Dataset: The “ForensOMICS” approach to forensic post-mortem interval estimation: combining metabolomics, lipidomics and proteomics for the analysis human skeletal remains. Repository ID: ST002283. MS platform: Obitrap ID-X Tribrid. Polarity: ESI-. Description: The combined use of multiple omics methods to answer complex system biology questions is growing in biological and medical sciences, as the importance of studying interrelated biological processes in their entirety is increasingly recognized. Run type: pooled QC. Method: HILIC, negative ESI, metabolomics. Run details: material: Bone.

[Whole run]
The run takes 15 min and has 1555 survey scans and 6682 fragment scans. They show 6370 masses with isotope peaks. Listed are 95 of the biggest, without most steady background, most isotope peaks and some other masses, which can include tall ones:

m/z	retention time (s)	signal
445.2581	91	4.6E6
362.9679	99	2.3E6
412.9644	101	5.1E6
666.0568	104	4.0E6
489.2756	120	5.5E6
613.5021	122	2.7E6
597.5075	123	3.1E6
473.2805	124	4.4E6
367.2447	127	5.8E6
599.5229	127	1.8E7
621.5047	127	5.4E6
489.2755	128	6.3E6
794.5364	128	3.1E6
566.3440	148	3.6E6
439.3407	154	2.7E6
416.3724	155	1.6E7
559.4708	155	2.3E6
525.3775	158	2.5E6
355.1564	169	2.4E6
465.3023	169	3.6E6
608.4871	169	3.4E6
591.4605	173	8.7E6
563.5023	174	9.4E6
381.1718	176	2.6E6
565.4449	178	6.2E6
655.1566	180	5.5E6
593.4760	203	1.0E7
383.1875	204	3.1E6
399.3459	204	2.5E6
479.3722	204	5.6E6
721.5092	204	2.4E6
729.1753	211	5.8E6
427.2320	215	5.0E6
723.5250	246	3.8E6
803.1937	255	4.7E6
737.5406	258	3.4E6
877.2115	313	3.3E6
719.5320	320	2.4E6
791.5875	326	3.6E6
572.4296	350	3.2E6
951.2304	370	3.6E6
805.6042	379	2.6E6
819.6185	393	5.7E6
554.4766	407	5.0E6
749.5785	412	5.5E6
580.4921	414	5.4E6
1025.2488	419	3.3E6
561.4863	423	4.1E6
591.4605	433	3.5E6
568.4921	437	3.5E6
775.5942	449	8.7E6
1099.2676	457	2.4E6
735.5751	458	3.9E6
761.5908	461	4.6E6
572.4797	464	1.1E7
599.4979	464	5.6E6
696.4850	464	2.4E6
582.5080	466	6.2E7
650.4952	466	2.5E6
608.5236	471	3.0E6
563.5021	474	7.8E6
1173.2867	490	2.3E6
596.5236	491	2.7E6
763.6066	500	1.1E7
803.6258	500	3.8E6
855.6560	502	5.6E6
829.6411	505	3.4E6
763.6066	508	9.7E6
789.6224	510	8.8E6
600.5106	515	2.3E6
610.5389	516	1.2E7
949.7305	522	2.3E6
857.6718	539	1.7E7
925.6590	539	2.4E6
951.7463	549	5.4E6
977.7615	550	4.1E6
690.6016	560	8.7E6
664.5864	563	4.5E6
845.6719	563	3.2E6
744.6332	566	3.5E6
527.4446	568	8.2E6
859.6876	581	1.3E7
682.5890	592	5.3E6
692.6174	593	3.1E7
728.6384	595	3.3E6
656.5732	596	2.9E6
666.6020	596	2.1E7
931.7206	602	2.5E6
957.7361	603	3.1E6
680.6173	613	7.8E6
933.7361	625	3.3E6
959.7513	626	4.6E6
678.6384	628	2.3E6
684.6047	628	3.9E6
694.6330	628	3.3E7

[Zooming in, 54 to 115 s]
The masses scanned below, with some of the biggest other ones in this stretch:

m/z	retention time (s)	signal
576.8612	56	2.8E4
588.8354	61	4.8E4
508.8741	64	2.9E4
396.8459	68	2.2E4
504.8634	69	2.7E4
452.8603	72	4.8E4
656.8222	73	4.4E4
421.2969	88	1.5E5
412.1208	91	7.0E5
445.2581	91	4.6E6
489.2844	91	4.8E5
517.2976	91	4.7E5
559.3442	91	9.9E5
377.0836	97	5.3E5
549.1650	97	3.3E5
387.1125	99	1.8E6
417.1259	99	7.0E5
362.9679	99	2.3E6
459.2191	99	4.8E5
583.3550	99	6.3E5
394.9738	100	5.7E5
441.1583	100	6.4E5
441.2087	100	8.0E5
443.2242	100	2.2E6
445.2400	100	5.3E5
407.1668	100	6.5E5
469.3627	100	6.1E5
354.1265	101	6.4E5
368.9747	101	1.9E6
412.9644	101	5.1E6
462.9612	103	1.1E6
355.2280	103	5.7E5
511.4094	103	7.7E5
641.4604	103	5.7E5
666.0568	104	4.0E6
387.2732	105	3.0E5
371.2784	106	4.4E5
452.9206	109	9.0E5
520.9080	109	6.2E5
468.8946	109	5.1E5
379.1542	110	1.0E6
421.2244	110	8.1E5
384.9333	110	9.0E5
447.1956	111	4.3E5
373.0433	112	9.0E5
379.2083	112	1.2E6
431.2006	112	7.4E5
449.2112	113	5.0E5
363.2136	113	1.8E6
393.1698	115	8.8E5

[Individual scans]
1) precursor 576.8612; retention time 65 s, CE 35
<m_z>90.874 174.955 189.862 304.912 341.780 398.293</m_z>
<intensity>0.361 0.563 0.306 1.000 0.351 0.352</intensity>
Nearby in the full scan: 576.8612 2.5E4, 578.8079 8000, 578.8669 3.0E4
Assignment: Likely inorganic or metal-containing ion. Confidence 0.65.

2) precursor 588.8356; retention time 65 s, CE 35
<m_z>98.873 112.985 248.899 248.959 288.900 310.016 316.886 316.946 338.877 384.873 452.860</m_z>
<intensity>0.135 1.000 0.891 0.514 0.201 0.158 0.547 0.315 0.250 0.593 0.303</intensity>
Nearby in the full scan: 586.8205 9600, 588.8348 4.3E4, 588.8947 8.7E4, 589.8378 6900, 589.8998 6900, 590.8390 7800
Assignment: Likely inorganic or metal-containing ion. Confidence 0.80. The spectrum may be mixed.

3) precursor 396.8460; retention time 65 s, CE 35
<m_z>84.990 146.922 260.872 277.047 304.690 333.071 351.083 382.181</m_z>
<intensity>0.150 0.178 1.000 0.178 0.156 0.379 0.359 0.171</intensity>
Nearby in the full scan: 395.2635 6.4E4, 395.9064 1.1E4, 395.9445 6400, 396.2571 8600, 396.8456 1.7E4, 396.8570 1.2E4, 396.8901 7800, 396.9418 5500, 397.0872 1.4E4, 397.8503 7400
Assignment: Likely inorganic or metal-containing ion. A better scan would help confirm this. Confidence 0.78. The spectrum may be mixed.

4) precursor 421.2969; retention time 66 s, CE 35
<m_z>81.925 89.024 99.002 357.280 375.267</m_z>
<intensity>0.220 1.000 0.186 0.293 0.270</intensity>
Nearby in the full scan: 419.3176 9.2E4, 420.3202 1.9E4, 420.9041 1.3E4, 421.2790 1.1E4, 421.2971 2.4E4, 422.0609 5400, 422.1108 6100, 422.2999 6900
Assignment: Ion formula probably C25H41O5-. Confidence 0.64.
Peak formulas, by exact mass: 89.024 C3H5O3- | 357.280 C24H37O2- (CH2O2 + H2O lost)

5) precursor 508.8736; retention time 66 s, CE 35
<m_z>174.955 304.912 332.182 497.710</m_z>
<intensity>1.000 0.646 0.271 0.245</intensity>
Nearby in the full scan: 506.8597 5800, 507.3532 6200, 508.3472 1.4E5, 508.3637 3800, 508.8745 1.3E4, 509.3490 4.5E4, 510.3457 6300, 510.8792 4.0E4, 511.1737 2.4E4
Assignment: Likely inorganic or metal-containing ion. Confidence 0.65. The spectrum may be mixed.

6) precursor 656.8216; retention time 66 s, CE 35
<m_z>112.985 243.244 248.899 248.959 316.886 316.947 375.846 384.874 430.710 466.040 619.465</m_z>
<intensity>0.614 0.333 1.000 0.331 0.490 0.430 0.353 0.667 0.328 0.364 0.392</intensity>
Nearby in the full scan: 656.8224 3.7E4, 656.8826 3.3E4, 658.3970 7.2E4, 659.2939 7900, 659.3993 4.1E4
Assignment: Likely inorganic or metal-containing ion. Confidence 0.65.

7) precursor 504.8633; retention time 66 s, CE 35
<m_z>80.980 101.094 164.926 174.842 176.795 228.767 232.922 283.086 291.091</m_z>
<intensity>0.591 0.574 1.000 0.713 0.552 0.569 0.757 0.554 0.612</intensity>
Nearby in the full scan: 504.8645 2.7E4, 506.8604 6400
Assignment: Likely inorganic or metal-containing ion. Confidence 0.65.

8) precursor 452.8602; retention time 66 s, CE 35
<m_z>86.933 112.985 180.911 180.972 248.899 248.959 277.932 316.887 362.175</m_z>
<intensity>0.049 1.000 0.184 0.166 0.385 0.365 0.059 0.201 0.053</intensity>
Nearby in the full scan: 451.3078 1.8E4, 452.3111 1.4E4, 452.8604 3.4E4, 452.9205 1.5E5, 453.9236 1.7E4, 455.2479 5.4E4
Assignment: Likely inorganic or metal-containing ion. Confidence 0.80. The spectrum may be mixed.

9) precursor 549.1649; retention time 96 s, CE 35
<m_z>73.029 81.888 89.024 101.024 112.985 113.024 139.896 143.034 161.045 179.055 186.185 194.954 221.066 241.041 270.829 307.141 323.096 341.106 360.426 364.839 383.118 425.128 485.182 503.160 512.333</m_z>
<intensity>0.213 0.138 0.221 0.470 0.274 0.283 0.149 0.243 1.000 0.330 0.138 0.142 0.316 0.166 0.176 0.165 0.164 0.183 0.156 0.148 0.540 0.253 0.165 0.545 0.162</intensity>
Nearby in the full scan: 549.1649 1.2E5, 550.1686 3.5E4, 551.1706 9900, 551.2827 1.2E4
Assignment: Composition C19H33O18-; not identified further. Confidence 0.98.
Peak formulas, by exact mass: 73.029 C3H5O2- | 89.024 C3H5O3- | 101.024 C4H5O3- | 113.024 C5H5O3- | 143.034 C6H7O4- | 161.045 C6H9O5- | 179.055 C6H11O6- | 221.066 C8H13O7- | 307.141 C13H23O8- | 323.096 C12H19O10- | 341.106 C12H21O11- | 383.118 C14H23O12- | 425.128 C16H25O13- | 503.160 C18H31O16- (CH2O2 lost)

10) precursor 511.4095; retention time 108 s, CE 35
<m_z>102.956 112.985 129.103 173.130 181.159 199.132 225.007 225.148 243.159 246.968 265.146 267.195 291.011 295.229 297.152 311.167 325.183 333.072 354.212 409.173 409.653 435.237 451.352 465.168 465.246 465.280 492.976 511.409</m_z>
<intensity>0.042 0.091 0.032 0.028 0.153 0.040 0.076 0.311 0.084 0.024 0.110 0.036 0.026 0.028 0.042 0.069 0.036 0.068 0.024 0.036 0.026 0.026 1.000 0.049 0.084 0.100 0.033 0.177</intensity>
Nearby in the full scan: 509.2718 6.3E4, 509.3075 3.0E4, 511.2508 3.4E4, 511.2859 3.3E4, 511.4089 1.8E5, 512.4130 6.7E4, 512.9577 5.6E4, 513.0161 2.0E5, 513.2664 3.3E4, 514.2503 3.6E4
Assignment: Tentative formulas, best first: C29H55N2O5-, score 0.34.

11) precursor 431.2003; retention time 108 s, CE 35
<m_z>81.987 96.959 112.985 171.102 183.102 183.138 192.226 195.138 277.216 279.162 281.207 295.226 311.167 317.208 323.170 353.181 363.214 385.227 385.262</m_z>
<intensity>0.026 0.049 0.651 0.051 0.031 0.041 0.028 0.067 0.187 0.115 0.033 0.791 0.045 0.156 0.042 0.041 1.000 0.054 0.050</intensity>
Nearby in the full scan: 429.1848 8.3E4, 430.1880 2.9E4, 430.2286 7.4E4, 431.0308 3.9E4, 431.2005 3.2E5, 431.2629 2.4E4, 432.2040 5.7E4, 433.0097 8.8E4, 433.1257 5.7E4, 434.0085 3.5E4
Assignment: Probably not a sample metabolite as such: magnesium adduct ion, MgC15H36N2O8Cl-. Confidence 0.53.

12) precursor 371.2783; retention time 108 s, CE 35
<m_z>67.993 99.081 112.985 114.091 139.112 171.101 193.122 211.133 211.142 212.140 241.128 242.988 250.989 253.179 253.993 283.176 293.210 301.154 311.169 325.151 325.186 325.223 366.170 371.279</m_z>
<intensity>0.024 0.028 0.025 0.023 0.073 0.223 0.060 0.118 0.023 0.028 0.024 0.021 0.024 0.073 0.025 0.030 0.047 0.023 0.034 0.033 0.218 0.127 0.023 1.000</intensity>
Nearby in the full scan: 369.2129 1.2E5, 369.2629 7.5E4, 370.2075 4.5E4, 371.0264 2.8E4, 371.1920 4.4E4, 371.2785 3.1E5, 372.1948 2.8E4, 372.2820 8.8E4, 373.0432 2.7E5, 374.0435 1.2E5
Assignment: Composition C21H39O5-; not identified further. A better scan would help confirm this.

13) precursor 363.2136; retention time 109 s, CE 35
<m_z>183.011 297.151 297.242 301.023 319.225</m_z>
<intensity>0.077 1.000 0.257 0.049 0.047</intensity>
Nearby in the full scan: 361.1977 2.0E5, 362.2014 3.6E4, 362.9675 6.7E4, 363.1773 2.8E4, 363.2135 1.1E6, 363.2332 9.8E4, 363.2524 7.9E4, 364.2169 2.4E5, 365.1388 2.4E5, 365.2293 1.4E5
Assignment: Tentative formulas, best first: C21H31O5-, score 0.14.

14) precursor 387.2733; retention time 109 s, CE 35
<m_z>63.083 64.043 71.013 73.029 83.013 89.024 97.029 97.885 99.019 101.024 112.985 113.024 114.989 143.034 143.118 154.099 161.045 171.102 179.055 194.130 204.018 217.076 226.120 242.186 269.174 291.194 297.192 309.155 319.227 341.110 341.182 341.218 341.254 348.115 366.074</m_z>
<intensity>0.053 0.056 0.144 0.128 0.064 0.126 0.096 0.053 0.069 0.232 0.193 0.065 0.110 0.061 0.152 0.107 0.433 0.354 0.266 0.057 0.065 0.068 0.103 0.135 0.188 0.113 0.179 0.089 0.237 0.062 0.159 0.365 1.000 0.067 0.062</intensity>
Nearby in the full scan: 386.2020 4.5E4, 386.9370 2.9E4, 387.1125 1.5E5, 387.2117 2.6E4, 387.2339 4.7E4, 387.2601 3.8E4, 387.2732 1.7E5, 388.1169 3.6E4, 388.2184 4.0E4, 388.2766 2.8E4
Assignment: Ion formula probably C21H39O6-. Confidence 0.56. The spectrum may be mixed.
Peak formulas, by exact mass: 71.013 C3H3O2- | 73.029 C3H5O2- | 83.013 C4H3O2- | 89.024 C3H5O3- | 97.029 C5H5O2- | 101.024 C4H5O3- | 113.024 C5H5O3- | 143.034 C6H7O4- | 161.045 C6H9O5- | 171.102 C9H15O3- | 179.055 C6H11O6- | 269.174 C15H25O4- | 291.194 C18H27O3- | 319.227 C20H31O3-

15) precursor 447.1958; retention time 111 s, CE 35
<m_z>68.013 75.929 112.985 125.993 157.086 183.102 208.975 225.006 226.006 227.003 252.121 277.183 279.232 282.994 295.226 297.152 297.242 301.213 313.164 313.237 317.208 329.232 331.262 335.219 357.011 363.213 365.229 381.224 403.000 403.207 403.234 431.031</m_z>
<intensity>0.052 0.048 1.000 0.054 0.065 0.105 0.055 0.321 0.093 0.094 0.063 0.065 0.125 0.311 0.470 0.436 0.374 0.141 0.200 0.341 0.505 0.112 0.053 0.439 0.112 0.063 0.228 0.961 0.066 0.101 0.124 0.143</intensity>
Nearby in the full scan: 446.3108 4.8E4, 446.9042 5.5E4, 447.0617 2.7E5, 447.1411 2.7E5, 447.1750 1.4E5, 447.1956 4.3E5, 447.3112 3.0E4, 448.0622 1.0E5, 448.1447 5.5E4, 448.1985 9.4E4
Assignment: Unassigned. The spectrum may be mixed.

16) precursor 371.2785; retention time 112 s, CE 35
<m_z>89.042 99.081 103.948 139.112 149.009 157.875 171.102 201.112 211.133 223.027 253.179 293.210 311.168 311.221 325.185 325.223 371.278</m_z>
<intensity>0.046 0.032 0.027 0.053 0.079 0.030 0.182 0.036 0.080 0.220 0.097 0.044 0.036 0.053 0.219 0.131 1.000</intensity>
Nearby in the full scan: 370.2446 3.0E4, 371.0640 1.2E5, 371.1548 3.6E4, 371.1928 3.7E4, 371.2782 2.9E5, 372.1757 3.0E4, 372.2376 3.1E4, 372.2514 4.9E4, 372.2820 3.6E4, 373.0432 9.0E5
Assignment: Composition C21H39O5-; not identified further. A better scan would help confirm this.

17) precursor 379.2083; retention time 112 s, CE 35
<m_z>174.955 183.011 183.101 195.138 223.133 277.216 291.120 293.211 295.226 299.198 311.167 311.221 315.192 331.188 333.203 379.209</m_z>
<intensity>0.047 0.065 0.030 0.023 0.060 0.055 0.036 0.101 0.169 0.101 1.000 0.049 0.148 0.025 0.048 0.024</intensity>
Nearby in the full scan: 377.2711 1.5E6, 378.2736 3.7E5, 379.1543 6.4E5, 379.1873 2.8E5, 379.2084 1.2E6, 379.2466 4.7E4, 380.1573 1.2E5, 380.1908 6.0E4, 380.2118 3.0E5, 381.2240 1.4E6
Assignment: Precursor loses CH2O2 + H2O to 315.192. Tentative formulas, best first: C21H31O6-, score 0.28.

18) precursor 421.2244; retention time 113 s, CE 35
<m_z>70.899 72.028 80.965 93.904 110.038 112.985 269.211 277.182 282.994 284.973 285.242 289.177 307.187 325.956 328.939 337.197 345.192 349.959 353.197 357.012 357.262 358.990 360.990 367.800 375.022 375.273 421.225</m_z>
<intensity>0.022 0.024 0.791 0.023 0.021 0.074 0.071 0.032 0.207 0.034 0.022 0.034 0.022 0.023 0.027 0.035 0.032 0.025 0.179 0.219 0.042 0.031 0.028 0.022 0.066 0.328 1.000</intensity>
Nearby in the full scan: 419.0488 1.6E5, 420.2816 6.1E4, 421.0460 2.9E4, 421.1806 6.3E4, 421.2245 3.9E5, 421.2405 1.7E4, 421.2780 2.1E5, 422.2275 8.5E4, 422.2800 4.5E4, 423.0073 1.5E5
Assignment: Likely formula C20H38O7S ([M-H]-, ion C20H37O7S-). Confidence 0.80.
Candidates for C20H38O7S [M-H]-, with the chance of each: 0.26 Docusate, CCCCC(CC)COC(=O)CC(C(=O)OCC(CC)CCCC)S(=O)(=O)O | 0.10 1,4-dioctoxy-1,4-dioxobutane-2-sulfonic acid, CCCCCCCCOC(=O)CC(C(=O)OCCCCCCCC)S(=O)(=O)O | 0.08 2,3-bis(2-ethylhexyl)-2-sulfobutanedioic acid, CCCCC(CC)CC(C(=O)O)C(CC(CC)CCCC)(C(=O)O)S(=O)(=O)O | 0.56 other
Peak formulas, by exact mass: 80.965 HO3S- | 269.211 C16H29O3- | 289.177 C18H25O3- | 345.192 C17H29O7- (C3H8S lost) | 357.262 C20H37O5- (O2S lost) | 421.225 C20H37O7S- precursor

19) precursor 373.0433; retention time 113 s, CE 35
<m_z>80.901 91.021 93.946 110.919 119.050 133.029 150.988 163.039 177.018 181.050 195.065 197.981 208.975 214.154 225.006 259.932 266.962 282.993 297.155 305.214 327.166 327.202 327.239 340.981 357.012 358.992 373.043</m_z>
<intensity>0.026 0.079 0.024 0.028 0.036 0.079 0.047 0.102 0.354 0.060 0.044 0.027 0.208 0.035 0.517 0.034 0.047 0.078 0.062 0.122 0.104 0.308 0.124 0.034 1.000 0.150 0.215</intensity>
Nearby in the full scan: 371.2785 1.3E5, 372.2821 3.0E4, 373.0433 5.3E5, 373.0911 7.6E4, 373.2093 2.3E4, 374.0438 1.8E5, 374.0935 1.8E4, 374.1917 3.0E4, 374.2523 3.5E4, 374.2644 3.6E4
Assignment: Tentative formulas, best first: C16H13N4O3S2-, score 0.16.

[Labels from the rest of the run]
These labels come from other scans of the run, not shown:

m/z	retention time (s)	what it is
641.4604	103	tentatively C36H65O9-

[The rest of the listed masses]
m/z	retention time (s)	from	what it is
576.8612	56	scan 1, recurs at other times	probably an inorganic or metal-containing ion (perhaps background, or a peak's tail)
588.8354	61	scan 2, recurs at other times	probably an inorganic or metal-containing ion (perhaps background, or a peak's tail)
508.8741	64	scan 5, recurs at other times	probably an inorganic or metal-containing ion (perhaps background, or a peak's tail)
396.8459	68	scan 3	probably an inorganic or metal-containing ion
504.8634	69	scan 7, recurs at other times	probably an inorganic or metal-containing ion (perhaps background, or a peak's tail)
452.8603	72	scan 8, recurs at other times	probably an inorganic or metal-containing ion (perhaps background, or a peak's tail)
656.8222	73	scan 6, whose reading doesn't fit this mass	not assigned
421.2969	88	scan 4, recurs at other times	tentatively C25H41O5- (perhaps background, or a peak's tail)
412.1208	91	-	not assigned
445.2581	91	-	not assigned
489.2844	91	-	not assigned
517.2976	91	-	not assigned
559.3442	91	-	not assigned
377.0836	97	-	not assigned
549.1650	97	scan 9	C19H33O18-
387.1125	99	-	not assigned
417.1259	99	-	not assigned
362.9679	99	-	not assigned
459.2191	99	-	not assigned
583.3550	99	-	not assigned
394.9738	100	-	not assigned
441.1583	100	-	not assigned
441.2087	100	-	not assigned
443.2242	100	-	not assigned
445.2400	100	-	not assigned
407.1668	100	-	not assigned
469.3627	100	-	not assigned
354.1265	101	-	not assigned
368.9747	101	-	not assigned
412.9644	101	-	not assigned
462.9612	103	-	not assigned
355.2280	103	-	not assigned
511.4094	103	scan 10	not assigned
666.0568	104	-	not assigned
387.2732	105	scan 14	tentatively C21H39O6- (the spectrum may be mixed)
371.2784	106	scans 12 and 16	probably C21H39O5-
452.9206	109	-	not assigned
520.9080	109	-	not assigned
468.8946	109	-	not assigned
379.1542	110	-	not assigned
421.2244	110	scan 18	probably C20H38O7S [M-H]-
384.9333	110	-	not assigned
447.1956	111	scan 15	not assigned
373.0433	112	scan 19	not assigned
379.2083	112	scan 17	not assigned
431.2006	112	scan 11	probably a magnesium adduct ion
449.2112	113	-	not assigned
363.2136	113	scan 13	not assigned
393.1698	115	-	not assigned